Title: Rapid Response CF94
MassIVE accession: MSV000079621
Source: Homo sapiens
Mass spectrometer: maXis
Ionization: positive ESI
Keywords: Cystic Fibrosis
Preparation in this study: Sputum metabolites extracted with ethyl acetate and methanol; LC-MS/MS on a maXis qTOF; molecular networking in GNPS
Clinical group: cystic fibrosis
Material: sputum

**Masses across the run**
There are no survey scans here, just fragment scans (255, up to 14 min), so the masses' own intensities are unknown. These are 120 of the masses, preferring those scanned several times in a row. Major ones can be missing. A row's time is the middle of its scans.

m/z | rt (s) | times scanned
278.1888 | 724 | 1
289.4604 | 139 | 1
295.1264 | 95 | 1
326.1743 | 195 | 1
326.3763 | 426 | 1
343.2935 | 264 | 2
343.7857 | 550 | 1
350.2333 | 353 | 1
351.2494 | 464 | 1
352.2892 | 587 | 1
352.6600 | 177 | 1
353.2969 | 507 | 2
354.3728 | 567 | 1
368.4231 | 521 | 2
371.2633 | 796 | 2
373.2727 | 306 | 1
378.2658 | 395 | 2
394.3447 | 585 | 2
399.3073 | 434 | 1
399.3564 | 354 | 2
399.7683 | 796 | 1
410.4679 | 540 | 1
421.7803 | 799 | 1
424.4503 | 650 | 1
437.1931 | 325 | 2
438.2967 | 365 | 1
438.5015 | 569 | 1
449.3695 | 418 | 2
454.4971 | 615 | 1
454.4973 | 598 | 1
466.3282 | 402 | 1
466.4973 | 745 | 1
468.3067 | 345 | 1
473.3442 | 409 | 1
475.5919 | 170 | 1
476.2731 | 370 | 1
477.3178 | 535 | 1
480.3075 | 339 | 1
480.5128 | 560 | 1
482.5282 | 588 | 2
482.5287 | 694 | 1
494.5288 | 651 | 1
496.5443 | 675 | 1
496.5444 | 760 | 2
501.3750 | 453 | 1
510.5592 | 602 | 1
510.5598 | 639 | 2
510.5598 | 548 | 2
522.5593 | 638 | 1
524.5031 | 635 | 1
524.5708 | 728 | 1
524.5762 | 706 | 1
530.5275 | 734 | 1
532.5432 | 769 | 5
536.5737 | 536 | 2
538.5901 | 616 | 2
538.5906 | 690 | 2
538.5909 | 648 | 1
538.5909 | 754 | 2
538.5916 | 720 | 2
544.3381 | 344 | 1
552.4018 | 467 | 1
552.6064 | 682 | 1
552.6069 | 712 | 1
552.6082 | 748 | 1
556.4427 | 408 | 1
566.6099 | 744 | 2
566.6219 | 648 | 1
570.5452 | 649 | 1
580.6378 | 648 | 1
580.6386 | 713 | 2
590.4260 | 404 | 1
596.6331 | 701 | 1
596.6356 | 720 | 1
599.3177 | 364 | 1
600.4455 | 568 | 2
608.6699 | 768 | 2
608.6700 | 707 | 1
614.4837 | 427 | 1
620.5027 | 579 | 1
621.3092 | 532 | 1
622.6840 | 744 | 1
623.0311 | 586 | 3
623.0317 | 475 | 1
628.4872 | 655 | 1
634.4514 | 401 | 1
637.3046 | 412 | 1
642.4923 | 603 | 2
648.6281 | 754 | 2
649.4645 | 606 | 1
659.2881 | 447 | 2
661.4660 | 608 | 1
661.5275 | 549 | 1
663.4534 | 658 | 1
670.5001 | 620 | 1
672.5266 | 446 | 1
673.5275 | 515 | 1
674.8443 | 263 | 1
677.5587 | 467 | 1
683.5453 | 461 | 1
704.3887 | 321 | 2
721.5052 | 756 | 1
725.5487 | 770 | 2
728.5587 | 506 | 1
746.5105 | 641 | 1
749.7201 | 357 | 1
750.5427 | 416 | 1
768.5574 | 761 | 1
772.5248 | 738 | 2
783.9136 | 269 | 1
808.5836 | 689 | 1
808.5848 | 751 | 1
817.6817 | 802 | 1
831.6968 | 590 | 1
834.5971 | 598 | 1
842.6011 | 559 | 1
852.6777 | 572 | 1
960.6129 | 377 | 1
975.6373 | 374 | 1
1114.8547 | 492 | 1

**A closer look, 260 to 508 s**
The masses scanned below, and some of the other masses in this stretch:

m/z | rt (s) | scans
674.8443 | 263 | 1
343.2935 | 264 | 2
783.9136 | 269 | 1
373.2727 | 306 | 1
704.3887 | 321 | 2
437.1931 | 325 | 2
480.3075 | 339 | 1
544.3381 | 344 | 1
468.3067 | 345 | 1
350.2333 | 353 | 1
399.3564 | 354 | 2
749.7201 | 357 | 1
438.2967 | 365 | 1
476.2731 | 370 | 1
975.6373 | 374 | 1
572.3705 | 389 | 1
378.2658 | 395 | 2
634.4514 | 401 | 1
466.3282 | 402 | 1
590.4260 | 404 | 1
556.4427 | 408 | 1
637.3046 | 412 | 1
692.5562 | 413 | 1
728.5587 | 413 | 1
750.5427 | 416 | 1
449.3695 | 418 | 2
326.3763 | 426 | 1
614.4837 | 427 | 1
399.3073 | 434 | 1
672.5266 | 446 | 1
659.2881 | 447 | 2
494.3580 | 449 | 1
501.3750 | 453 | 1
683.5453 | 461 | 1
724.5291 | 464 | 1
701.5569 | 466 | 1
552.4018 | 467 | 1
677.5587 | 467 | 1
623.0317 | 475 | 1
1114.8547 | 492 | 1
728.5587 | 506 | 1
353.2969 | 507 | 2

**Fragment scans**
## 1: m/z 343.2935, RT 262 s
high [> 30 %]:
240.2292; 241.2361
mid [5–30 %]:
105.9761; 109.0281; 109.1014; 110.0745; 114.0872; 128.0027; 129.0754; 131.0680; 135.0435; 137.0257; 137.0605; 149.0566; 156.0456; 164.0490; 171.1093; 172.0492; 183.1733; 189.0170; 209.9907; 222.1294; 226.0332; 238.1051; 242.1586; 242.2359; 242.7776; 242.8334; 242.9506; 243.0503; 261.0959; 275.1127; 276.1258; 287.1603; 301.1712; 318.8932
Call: Ion formula probably C19H39N2O3+. Much of the strong signal is not assigned to this ion.

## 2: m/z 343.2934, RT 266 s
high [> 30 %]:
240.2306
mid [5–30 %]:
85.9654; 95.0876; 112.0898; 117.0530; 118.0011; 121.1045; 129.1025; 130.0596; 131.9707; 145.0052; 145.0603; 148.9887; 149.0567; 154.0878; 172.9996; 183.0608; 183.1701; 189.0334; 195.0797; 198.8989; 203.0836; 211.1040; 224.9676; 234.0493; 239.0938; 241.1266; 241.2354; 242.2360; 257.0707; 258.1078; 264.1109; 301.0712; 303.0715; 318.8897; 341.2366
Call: Ion formula probably C19H39N2O3+. Much of the strong signal is not assigned to this ion.

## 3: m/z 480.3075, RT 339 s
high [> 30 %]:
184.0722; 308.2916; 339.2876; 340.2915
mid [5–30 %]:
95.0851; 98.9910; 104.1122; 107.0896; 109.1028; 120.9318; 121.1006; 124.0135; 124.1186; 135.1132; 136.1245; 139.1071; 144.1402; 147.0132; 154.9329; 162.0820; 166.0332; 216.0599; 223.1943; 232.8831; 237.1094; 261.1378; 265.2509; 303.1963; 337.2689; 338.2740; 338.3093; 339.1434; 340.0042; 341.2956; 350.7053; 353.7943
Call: Ion formula probably C23H47NO7P+.

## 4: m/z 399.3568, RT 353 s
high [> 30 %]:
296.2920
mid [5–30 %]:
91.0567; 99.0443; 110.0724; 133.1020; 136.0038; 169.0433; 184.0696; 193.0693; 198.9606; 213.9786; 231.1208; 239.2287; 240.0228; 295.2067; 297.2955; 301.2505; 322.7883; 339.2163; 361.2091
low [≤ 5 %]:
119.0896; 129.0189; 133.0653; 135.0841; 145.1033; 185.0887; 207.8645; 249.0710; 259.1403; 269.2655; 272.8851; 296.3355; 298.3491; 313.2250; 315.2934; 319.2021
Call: Ion formula probably C23H47N2O3+.

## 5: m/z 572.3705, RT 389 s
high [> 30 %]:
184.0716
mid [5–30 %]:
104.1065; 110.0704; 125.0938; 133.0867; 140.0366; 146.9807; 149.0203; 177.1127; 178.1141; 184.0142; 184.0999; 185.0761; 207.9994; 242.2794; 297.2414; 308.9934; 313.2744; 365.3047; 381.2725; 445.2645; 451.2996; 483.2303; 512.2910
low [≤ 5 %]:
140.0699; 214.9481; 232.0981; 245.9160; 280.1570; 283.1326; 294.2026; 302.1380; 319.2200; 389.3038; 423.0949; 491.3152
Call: C30H55NO7P+; most likely C30H54NO7P as [M+H]+. No structure assigned.

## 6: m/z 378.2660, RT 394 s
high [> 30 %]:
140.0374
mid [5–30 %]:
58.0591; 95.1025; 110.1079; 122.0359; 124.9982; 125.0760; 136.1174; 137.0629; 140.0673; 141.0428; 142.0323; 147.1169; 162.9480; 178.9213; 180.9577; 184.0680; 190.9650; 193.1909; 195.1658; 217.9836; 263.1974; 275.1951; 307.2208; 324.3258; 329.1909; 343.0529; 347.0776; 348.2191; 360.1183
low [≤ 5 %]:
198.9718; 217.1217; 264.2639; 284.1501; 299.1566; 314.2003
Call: Ion formula probably C19H40NO4S+.
Possible structures for C19H39NO4S [M+H]+ (probability): 2-[hexadecanoyl(methyl)amino]ethanesulfonic acid, CCCCCCCCCCCCCCCC(=O)N(C)CCS(=O)(=O)O: 0.38; something else: 0.62
Peaks: 348.2191 C17H34NO4S+ loss of C2H6; 147.1169 C11H15+; 142.0323 C6H8NOS+; 140.0374 C3H10NO3S+; 137.0629 C5H13O2S+

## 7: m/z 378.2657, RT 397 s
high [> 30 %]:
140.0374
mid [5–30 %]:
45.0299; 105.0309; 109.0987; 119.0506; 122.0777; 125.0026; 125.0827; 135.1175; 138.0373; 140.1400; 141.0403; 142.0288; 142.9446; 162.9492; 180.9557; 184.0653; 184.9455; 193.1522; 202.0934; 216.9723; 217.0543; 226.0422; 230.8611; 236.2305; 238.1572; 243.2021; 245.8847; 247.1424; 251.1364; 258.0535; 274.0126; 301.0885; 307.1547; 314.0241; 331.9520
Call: Ion formula probably C19H40NO4S+.
Possible structures for C19H39NO4S [M+H]+ (probability): 2-[hexadecanoyl(methyl)amino]ethanesulfonic acid, CCCCCCCCCCCCCCCC(=O)N(C)CCS(=O)(=O)O: 0.38; something else: 0.62
Peaks: 140.0374 C3H10NO3S+; 138.0373 C7H8NS+; 135.1175 C10H15+

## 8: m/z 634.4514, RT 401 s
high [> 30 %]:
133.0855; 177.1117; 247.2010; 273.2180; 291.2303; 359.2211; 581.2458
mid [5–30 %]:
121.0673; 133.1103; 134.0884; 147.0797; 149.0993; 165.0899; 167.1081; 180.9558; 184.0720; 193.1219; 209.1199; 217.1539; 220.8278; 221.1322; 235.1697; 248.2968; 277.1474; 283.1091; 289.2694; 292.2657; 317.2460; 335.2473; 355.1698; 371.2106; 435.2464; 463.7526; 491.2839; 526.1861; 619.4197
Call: Ion formula C33H64NO10+; adduct and structure open.

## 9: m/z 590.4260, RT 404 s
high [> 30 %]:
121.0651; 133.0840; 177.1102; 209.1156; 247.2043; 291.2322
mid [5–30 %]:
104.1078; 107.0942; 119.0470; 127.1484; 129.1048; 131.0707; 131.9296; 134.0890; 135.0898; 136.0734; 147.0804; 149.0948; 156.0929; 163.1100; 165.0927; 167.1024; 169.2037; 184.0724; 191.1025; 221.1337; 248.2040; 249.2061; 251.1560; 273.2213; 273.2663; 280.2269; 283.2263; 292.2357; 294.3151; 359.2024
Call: Ion formula probably C31H60NO9+. Much of the strong signal is not assigned to this ion.

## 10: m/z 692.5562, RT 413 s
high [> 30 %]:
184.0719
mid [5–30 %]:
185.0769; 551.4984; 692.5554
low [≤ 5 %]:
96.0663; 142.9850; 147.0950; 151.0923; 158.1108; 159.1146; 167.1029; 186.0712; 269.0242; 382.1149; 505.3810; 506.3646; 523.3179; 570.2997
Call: Ion formula probably C38H79NO7P+.

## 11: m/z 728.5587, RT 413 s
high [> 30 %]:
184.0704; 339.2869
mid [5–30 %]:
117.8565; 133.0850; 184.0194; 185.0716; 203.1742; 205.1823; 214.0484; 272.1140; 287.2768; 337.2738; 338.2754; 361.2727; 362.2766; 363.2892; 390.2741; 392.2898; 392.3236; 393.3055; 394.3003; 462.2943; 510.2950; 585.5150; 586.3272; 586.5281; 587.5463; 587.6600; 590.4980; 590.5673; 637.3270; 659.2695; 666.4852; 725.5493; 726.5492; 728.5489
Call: Ion formula probably C41H79NO7P+.

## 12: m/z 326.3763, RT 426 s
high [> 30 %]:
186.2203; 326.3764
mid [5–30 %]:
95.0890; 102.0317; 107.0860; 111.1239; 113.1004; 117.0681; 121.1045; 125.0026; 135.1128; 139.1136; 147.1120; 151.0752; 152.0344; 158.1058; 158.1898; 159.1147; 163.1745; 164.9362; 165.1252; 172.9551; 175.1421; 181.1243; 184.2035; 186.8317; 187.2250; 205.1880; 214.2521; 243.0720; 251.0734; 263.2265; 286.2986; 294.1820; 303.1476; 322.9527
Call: Ion formula probably C22H48N+.

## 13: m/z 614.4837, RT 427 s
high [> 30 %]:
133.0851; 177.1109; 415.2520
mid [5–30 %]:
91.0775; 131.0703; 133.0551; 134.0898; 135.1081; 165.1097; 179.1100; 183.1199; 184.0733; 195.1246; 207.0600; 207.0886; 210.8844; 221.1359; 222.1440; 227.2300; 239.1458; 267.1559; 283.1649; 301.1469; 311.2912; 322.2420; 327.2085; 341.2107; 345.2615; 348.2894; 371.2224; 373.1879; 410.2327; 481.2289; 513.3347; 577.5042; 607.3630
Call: C31H68NO10+; most likely C31H64O10 as [M+NH4]+. No structure assigned. Likely class: Organooxygen compounds.
Possible structures for C31H64O10 [M+NH4]+ (probability): CCCCCCCCCCCCCOCCOCCOCCOCCOCCOCCOCCOCCOCCO: 0.32; CC(C)CCCCCCCCCCOCCOCCOCCOCCOCCOCCOCCOCCOCCO: 0.06; something else: 0.62
Peaks: 415.2520 C18H39O10+; 133.0851 C6H13O3+; 131.0703 C6H11O3+

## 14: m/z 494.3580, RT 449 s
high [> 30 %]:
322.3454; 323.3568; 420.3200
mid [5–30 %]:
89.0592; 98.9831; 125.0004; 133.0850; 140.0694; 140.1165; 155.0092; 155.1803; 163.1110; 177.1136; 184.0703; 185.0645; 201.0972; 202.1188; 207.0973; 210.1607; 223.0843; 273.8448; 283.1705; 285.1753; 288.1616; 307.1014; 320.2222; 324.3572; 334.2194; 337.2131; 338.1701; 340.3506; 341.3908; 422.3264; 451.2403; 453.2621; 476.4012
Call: Ion formula probably C25H53NO6P+. A better scan would help confirm this.

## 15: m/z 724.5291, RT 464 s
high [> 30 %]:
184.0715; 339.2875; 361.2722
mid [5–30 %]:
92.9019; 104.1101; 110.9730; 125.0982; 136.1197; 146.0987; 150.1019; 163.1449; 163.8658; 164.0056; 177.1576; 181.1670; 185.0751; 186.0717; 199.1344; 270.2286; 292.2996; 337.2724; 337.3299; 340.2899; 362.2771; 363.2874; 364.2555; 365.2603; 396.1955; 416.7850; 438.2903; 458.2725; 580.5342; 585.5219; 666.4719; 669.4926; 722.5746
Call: Ion formula probably C41H75NO7P+.

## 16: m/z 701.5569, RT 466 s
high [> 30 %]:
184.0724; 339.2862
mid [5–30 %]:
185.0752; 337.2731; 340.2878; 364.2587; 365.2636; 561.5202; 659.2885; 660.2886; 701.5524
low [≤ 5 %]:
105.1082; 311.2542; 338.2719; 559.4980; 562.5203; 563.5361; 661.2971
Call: C39H78N2O6P+; most likely C39H77N2O6P as [M+H]+. No structure assigned.
Peaks: 701.5524 precursor; 337.2731 C21H37O3+

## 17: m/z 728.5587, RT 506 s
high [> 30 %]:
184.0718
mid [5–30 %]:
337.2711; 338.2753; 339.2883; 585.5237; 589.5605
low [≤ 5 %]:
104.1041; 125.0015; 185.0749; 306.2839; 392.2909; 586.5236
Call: Ion formula C41H79NO7P+; adduct and structure open.

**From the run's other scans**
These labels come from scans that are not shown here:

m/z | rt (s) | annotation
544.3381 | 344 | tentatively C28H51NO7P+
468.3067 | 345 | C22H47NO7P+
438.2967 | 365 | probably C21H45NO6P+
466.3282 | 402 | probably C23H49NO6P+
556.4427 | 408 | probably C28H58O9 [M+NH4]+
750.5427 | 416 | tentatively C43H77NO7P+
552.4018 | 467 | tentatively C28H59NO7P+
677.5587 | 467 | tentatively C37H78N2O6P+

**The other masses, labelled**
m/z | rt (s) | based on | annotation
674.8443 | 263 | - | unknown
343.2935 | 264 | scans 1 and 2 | tentatively C19H39N2O3+ (the spectrum may be mixed)
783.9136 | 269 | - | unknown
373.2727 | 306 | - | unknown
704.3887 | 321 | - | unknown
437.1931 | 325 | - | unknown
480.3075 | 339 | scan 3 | tentatively C23H47NO7P+
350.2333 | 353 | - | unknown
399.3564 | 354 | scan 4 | tentatively C23H47N2O3+
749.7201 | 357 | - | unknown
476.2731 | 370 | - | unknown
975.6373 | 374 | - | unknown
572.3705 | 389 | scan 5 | probably C30H54NO7P [M+H]+
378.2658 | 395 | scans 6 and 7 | tentatively C19H40NO4S+
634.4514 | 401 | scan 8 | probably C33H64NO10+
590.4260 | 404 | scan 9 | tentatively C31H60NO9+ (the spectrum may be mixed)
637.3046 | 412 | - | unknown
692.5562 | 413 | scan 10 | tentatively C38H79NO7P+
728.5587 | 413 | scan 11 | tentatively C41H79NO7P+
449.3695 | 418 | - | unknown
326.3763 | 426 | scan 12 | tentatively C22H48N+
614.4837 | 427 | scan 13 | probably C31H64O10 [M+NH4]+
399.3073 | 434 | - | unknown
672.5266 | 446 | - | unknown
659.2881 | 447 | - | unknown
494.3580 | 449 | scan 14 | tentatively C25H53NO6P+
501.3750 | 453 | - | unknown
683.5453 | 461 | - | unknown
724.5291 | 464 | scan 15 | tentatively C41H75NO7P+
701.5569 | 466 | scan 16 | probably C39H77N2O6P [M+H]+
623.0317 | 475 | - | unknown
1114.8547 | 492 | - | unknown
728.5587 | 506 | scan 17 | probably C41H79NO7P+
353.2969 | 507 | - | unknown